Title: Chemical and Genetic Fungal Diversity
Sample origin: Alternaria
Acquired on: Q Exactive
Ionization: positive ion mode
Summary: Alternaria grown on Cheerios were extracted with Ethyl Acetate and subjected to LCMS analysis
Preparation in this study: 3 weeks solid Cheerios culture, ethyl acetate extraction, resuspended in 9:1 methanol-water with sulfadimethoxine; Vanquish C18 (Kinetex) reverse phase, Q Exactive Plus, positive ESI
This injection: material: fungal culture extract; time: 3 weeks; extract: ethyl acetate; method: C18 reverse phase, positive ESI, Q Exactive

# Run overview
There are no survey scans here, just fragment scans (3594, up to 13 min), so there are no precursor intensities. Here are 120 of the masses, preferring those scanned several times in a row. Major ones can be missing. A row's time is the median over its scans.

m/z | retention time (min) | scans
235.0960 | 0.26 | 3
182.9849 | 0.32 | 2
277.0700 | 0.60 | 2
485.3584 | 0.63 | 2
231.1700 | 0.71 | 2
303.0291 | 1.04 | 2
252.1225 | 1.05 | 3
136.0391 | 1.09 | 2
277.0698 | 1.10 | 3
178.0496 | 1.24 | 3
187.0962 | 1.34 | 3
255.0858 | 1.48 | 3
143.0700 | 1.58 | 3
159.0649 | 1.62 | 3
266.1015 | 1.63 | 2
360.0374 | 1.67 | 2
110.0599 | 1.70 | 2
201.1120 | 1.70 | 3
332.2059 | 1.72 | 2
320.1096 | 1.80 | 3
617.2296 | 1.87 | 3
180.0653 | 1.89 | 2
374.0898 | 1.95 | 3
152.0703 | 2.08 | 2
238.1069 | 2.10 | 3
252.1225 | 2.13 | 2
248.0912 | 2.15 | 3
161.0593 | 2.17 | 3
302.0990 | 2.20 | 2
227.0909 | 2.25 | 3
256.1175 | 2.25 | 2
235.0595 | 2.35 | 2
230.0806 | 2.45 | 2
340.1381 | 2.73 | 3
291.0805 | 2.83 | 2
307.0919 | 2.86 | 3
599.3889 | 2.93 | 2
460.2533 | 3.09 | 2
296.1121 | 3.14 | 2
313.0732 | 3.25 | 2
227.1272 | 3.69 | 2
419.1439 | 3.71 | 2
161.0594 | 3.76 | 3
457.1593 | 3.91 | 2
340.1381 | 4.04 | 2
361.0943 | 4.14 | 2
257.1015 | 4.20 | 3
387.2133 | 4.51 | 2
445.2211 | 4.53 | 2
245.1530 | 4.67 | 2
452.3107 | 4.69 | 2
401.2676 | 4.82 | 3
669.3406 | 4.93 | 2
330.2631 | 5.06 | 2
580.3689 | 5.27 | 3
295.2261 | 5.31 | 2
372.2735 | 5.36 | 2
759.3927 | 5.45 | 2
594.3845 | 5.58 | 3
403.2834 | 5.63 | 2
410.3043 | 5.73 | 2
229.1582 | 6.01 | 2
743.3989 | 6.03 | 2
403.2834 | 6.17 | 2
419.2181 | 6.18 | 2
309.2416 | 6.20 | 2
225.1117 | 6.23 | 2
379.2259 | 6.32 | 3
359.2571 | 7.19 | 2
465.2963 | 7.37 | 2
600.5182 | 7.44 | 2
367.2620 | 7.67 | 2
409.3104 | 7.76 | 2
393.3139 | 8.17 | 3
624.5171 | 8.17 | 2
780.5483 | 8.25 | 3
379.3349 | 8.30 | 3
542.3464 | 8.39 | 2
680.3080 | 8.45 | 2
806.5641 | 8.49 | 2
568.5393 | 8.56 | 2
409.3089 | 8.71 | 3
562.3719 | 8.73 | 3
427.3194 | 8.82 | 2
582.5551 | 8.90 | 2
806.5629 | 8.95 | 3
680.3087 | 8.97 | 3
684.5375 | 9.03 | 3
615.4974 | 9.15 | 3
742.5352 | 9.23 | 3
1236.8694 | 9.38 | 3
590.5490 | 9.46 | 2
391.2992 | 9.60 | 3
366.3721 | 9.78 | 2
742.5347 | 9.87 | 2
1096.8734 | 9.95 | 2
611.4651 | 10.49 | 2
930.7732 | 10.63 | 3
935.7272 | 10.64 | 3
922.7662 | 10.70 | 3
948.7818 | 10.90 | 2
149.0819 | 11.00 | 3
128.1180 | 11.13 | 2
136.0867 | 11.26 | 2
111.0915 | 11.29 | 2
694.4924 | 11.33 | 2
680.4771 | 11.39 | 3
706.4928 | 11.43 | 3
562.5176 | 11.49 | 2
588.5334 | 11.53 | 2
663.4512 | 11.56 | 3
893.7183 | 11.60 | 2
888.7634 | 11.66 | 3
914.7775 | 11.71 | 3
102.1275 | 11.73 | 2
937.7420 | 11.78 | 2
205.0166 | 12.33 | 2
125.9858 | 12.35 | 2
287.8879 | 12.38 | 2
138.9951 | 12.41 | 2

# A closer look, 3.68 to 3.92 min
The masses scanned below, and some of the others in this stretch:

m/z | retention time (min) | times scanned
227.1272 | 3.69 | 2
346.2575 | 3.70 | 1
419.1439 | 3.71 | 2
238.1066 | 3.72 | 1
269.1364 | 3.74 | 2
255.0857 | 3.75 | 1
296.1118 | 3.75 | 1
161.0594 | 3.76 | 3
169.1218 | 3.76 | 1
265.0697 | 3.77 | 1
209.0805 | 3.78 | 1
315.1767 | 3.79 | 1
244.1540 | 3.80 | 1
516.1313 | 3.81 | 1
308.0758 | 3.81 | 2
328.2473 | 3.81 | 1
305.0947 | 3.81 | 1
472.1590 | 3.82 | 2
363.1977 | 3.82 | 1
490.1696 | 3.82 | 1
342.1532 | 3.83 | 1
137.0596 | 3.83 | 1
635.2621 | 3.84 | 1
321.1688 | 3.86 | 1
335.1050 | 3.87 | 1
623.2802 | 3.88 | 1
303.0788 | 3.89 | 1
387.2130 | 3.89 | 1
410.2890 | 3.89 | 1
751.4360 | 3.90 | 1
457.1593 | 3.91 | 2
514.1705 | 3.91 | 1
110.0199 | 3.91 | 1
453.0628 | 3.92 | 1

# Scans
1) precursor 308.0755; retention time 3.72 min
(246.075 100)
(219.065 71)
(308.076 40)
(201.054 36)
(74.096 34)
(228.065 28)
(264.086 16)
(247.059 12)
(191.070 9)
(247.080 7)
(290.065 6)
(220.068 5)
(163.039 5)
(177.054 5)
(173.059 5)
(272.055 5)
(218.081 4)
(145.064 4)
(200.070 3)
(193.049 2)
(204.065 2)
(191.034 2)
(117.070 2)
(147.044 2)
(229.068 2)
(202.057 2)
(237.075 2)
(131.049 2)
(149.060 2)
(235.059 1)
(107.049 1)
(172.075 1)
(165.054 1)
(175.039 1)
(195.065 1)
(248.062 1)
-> Ion C14H14NO7+, likely [M+H]+ of C14H13NO7; structure open. Confidence 0.91.
Peak formulas, by exact mass:
  163.039: C9H7O3+
  173.059: C11H9O2+
  177.054: C10H9O3+
  191.070: C11H11O3+
  201.054: C12H9O3+
  218.081: C12H12NO3+ (loss of C2H2O4)
  219.065: C12H11O4+ (loss of C2H3NO3)
  228.065: C13H10NO3+ (loss of CH4O4)
  246.075: C13H12NO4+ (loss of CH2O3)
  247.059: C13H11O5+ (loss of CH3NO2)
  264.086: C13H14NO5+ (loss of CO2)
  272.055: C14H10NO5+ (loss of 2 H2O)
  290.065: C14H12NO6+ (loss of H2O)
  308.076: C14H14NO7+ precursor

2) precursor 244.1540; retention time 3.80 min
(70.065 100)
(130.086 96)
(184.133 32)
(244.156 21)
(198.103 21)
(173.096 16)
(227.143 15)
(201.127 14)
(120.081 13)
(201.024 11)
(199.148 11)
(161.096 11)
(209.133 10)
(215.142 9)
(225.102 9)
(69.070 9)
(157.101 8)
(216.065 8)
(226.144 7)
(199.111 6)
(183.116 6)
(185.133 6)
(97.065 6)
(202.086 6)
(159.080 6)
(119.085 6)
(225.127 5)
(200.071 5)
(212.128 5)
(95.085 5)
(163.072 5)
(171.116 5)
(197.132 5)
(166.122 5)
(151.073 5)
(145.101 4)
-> Composition C12H22NO4+; not identified further. Confidence 0.99. Likely class: Carboxylic acids and derivatives.
Peak formulas, by exact mass:
  69.070: C5H9+
  70.065: C4H8N+
  95.085: C7H11+
  97.065: C6H9O+
  119.085: C9H11+
  120.081: C8H10N+
  130.086: C6H12NO2+
  145.101: C11H13+
  159.080: C11H11O+
  161.096: C11H13O+
  166.122: C10H16NO+ (loss of C2H6O3)
  173.096: C12H13O+
  184.133: C10H18NO2+ (loss of C2H4O2)
  212.128: C11H18NO3+ (loss of CH4O)
  244.156: C12H22NO4+ precursor

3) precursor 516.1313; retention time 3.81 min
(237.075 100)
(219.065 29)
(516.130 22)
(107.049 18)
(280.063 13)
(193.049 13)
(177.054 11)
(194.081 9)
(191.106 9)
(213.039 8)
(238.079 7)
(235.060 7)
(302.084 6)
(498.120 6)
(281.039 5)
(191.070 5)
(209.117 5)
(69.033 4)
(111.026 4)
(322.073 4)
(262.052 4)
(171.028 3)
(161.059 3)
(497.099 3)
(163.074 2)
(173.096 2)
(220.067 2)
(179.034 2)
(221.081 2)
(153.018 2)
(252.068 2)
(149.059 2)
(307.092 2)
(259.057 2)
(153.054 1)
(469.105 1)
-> Ranked ion formulas (unconfirmed): C25H26NO9S+, score 0.85. If right, neutral C25H25NO9S, [M+H]+. Under C25H26NO9S+: assigned product ions: 498.120 C25H24NO8S+, 302.084 C16H16NO3S+, 280.063 C13H14NO4S+, 237.075 C12H13O5+, 235.060 C12H11O5+, 219.065 C12H11O4+, 213.039 C9H9O6+, 209.117 C12H17O3+, 194.081 C10H12NO3+, 193.049 C10H9O4+, 191.106 C12H15O2+, 191.070 C11H11O3+, 177.054 C10H9O3+, 107.049 C7H7O+, 69.033 C4H5O+.

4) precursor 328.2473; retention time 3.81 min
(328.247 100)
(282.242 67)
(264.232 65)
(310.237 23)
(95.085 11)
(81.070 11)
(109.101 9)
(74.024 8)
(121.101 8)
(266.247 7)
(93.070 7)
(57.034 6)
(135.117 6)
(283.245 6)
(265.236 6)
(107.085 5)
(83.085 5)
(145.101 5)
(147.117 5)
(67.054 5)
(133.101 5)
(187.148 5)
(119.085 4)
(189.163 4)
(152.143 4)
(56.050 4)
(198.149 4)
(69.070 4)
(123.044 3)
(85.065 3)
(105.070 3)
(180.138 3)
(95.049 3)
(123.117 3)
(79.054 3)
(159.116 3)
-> Composition C18H34NO4+; not identified further. Confidence 1.00.
Candidates for C18H33NO4 [M+H]+, with the chance of each:
  NC(CCCCCCC=CCCCCCCCC(=O)O)C(=O)O (in silico), p=0.14
  none of these, p=0.86
Peak formulas, by exact mass:
  56.050: C3H6N+
  57.034: C3H5O+
  67.054: C5H7+
  69.070: C5H9+
  74.024: C2H4NO2+
  79.054: C6H7+
  81.070: C6H9+
  83.085: C6H11+
  85.065: C5H9O+
  93.070: C7H9+
  95.049: C6H7O+
  95.085: C7H11+
  105.070: C8H9+
  107.085: C8H11+
  109.101: C8H13+
  119.085: C9H11+
  121.101: C9H13+
  123.044: C7H7O2+
  123.117: C9H15+
  133.101: C10H13+
  135.117: C10H15+
  145.101: C11H13+
  147.117: C11H15+
  152.143: C10H18N+
  159.116: C12H15+
  180.138: C11H18NO+
  198.149: C11H20NO2+
  264.232: C17H30NO+ (loss of CH2O2 + H2O)
  266.247: C17H32NO+ (loss of CH2O3)
  282.242: C17H32NO2+ (loss of CH2O2)
  310.237: C18H32NO3+ (loss of H2O)
  328.247: C18H34NO4+ precursor

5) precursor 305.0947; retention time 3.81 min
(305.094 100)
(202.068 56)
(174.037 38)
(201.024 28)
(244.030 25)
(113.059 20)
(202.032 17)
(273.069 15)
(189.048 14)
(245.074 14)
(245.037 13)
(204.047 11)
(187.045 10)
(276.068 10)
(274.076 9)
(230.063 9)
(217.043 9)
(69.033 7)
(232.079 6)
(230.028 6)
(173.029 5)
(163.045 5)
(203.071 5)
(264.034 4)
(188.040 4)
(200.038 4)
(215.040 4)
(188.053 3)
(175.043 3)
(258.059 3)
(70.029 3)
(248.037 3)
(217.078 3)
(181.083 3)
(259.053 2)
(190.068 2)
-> Ion C15H17N2O3S+, likely [M+H]+ of C15H16N2O3S; structure open. Confidence 0.76.
Peak formulas, by exact mass:
  69.033: C4H5O+
  70.029: C3H4NO+
  113.059: C6H9O2+
  174.037: C10H8NS+
  187.045: C11H9NS+•
  188.053: C11H10NS+
  189.048: C10H9N2S+
  190.068: C11H12NS+
  201.024: C11H7NOS+•
  202.032: C11H8NOS+
  202.068: C12H12NS+
  204.047: C11H10NOS+
  217.043: C11H9N2OS+ (loss of C4H8O2)
  230.063: C13H12NOS+ (loss of C2H5NO2)
  232.079: C13H14NOS+ (loss of C2H3NO2)
  244.030: C12H8N2O2S+•
  245.037: C12H9N2O2S+ (loss of C3H8O)
  245.074: C13H13N2OS+ (loss of C2H4O2)
  248.037: C12H10NO3S+ (loss of C3H7N)
  259.053: C13H11N2O2S+ (loss of C2H6O)
  273.069: C14H13N2O2S+ (loss of CH4O)
  274.076: C14H14N2O2S+•
  276.068: C14H14NO3S+ (loss of CH3N)
  305.094: C15H17N2O3S+ precursor

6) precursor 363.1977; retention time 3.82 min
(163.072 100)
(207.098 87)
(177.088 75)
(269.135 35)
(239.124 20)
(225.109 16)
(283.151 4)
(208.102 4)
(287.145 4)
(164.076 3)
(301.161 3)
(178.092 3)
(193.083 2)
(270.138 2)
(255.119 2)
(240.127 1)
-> Ion C13H27N6O6+, likely [M+H]+ of C13H26N6O6; structure open. Confidence 0.94.
Candidates for C13H26N6O6 [M+H]+, with the chance of each:
  COCN(CO)c1nc(N(CO)COC)nc(N(COC)COC)n1, p=0.46
  COCN(COC)c1nc(N(CO)CO)nc(N(COC)COC)n1, p=0.23
  none of these, p=0.31
Peak formulas, by exact mass:
  163.072: C6H7N6+
  177.088: C7H9N6+
  269.135: C10H17N6O3+
  283.151: C11H19N6O3+

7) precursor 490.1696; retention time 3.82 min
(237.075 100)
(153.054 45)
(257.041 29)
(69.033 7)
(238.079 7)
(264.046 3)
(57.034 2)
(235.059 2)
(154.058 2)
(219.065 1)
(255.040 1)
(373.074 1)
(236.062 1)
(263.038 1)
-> Best ion formula, uncertain: C24H28NO10+. Another ion of the same compound would help confirm this. Confidence 0.72.
Peak formulas, by exact mass:
  69.033: C4H5O+
  153.054: C8H9O3+
  237.075: C12H13O5+

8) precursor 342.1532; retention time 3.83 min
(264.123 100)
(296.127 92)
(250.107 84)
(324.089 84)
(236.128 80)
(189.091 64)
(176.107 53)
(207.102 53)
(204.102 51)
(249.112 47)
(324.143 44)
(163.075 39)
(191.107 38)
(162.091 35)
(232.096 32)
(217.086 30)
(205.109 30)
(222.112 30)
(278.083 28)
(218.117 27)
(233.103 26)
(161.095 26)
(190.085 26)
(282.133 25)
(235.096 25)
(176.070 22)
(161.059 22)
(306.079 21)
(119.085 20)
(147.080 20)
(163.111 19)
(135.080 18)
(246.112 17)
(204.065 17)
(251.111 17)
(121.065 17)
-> Ion C16H24NO7+, likely [M+H]+ of C16H23NO7; structure open. Confidence 0.93.
Peak formulas, by exact mass:
  119.085: C9H11+
  121.065: C8H9O+
  135.080: C9H11O+
  147.080: C10H11O+
  161.059: C10H9O2+
  161.095: C11H13O+
  162.091: C10H12NO+
  163.075: C10H11O2+
  163.111: C11H15O+
  176.070: C10H10NO2+
  176.107: C11H14NO+
  189.091: C12H13O2+
  190.085: C11H12NO2+
  191.107: C12H15O2+
  204.102: C12H14NO2+
  205.109: C12H15NO2+•
  207.102: C12H15O3+
  217.086: C13H13O3+
  218.117: C13H16NO2+
  222.112: C12H16NO3+
  232.096: C13H14NO3+
  235.096: C13H15O4+
  236.128: C13H18NO3+
  246.112: C14H16NO3+
  249.112: C14H17O4+ (loss of C2H7NO3)
  250.107: C13H16NO4+ (loss of C3H8O3)
  264.123: C14H18NO4+ (loss of C2H6O3)
  282.133: C14H20NO5+ (loss of C2H4O2)
  324.143: C16H22NO6+ (loss of H2O)

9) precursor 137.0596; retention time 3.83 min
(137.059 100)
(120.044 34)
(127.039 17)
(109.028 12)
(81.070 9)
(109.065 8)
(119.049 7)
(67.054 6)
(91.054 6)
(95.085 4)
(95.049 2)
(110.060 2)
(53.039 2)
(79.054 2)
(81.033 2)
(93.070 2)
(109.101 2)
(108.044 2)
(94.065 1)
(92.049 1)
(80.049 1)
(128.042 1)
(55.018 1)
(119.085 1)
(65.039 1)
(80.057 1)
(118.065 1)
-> Composition C8H9O2+; not identified further.

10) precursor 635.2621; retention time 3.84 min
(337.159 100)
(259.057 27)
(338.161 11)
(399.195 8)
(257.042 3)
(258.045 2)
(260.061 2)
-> Ranked ion formulas (unconfirmed): C31H43N2O10S+, score 0.29.

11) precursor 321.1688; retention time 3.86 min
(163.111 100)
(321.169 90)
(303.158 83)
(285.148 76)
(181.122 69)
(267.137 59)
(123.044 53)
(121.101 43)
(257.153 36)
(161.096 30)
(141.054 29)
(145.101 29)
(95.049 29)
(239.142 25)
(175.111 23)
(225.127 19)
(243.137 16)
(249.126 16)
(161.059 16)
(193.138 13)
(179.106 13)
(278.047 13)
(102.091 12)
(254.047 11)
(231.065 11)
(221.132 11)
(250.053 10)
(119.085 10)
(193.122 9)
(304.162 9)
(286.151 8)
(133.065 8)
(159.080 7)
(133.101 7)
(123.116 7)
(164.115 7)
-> Ion C18H25O5+, likely [M+H]+ of C18H24O5; structure open. Confidence 0.96.
Candidates for C18H24O5 [M+H]+, with the chance of each:
  CC12CCC3C(CCC4(O)C(O)C(=O)C=CC34O)C1CCC2=O, p=0.04
  Tricycloalternarene L, CC(CCC(=O)O)C1=CCC2(C)OC3=C(CC12)C(=O)CCC3O, p=0.03
  Tricycloalternarene a, CC(CCC(=O)O)C1=CCC2(C)OC3=C(CC12)C(=O)C(O)CC3, p=0.03
  none of these, p=0.90
Peak formulas, by exact mass:
  95.049: C6H7O+
  119.085: C9H11+
  121.101: C9H13+
  123.044: C7H7O2+
  123.116: C9H15+
  133.065: C9H9O+
  133.101: C10H13+
  141.054: C7H9O3+
  145.101: C11H13+
  159.080: C11H11O+
  161.059: C10H9O2+
  161.096: C11H13O+
  163.111: C11H15O+
  175.111: C12H15O+
  179.106: C11H15O2+
  181.122: C11H17O2+
  193.122: C12H17O2+
  221.132: C17H17+
  225.127: C16H17O+
  239.142: C17H19O+
  243.137: C16H19O2+ (loss of C2H6O3)
  249.126: C18H17O+
  257.153: C17H21O2+ (loss of CH2O2 + H2O)
  267.137: C18H19O2+ (loss of 3 H2O)
  285.148: C18H21O3+ (loss of 2 H2O)
  303.158: C18H23O4+ (loss of H2O)
  321.169: C18H25O5+ precursor

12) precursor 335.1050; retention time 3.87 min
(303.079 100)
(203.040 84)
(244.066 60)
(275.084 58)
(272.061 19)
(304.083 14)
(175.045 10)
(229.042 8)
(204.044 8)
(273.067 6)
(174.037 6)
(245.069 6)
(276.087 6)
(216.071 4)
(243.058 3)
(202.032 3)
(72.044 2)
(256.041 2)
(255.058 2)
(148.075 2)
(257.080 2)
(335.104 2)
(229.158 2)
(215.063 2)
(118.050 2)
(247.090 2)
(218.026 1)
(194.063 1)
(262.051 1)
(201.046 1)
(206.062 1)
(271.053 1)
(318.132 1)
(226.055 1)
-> Ion C16H19N2O4S+, likely [M+H]+ of C16H18N2O4S; structure open. Confidence 0.88.
Peak formulas, by exact mass:
  174.037: C10H8NS+
  203.040: C11H9NOS+•
  229.042: C12H9N2OS+
  244.066: C13H12N2OS+•
  272.061: C14H12N2O2S+•
  275.084: C14H15N2O2S+ (loss of C2H4O2)
  303.079: C15H15N2O3S+ (loss of CH4O)
  335.104: C16H19N2O4S+ precursor

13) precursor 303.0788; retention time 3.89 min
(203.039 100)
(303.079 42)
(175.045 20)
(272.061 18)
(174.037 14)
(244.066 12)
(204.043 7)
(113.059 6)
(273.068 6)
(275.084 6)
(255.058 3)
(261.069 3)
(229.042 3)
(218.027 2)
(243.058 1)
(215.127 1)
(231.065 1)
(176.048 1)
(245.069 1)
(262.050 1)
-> Neutral losses: C5H7NO3 to 174.037. Ranked ion formulas (unconfirmed): C15H15N2O3S+, score 0.81. If right, neutral C15H14N2O3S, [M+H]+. Under C15H15N2O3S+: fragments: 275.084 C14H15N2O2S+, 273.068 C14H13N2O2S+, 174.037 C10H8NS+, 113.059 C6H9O2+.

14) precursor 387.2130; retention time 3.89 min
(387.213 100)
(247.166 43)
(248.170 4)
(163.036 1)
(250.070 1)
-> Ion C21H32NaO5+, likely [M+Na]+ of C21H32O5; structure open. Confidence 0.98.
Candidates for C21H32O5 [M+Na]+, with the chance of each:
  Talarolutin B, CC1CC(=O)C2=C(O1)OC1(C)CCC3C(C)(C)C(O)CC(O)C3(C)C1C2, p=0.22
  Tricycloalternarene 6a, CC(CCC(O)C(C)(C)O)C1=CCC2(C)OC3=C(CC12)C(=O)CCC3O, p=0.11
  Tricycloalternarene E, CC(CO)CCCC(C)C1=CCC2(C)OC3=C(CC12O)C(=O)C(O)CC3, p=0.11
  Tricycloalternarene 6b, CC(CCC(O)C(C)(C)O)C1=CCC2(C)OC3=C(CC12)C(=O)C(O)CC3, p=0.08
  none of these, p=0.48
Peak formulas, by exact mass:
  247.166: C14H24NaO2+
  387.213: C21H32NaO5+ precursor

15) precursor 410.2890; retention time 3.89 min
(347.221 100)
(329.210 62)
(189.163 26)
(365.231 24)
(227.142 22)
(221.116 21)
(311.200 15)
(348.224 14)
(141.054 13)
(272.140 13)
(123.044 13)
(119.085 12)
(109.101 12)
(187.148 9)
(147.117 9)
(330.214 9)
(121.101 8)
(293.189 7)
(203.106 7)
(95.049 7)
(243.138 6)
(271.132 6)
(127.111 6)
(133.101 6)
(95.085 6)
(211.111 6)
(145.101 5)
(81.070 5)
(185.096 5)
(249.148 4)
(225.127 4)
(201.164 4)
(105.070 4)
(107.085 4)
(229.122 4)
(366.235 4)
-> Ion C23H40NO5+, likely [M+NH4]+ of C23H36O5; structure open. Confidence 0.95.
Peak formulas, by exact mass:
  81.070: C6H9+
  95.049: C6H7O+
  95.085: C7H11+
  105.070: C8H9+
  107.085: C8H11+
  109.101: C8H13+
  119.085: C9H11+
  121.101: C9H13+
  123.044: C7H7O2+
  127.111: C8H15O+
  133.101: C10H13+
  141.054: C7H9O3+
  145.101: C11H13+
  147.117: C11H15+
  185.096: C13H13O+
  187.148: C14H19+
  189.163: C14H21+
  201.164: C15H21+
  203.106: C13H15O2+
  211.111: C15H15O+
  221.116: C13H17O3+
  225.127: C16H17O+
  249.148: C15H21O3+
  293.189: C21H25O+
  311.200: C21H27O2+
  329.210: C21H29O3+
  347.221: C21H31O4+
  365.231: C21H33O5+ (loss of C2H7N)

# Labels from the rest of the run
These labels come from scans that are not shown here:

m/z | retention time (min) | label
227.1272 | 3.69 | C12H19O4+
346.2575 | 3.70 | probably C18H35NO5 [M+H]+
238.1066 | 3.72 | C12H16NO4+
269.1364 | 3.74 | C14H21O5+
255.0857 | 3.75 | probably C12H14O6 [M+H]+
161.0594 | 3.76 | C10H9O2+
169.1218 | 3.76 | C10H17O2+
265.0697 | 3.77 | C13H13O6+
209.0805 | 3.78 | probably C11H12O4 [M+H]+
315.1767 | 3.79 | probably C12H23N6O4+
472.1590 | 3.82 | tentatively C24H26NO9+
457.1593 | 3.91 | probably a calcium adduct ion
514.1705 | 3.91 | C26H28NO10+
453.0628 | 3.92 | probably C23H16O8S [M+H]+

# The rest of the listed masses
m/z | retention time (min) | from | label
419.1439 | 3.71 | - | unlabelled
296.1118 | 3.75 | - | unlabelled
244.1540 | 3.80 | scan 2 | C12H22NO4+
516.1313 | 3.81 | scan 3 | unlabelled
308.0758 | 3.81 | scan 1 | probably C14H13NO7 [M+H]+
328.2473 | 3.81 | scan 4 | C18H34NO4+
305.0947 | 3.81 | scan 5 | probably C15H16N2O3S [M+H]+
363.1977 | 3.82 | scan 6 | probably C13H26N6O6 [M+H]+
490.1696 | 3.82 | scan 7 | tentatively C24H28NO10+
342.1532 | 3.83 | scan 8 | probably C16H23NO7 [M+H]+
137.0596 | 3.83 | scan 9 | probably C8H9O2+
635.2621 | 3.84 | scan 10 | unlabelled
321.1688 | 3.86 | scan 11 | probably C18H24O5 [M+H]+
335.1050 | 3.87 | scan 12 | probably C16H18N2O4S [M+H]+
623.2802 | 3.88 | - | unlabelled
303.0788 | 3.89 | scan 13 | unlabelled
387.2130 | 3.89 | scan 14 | probably C21H32O5 [M+Na]+
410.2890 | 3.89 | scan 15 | probably C23H36O5 [M+NH4]+
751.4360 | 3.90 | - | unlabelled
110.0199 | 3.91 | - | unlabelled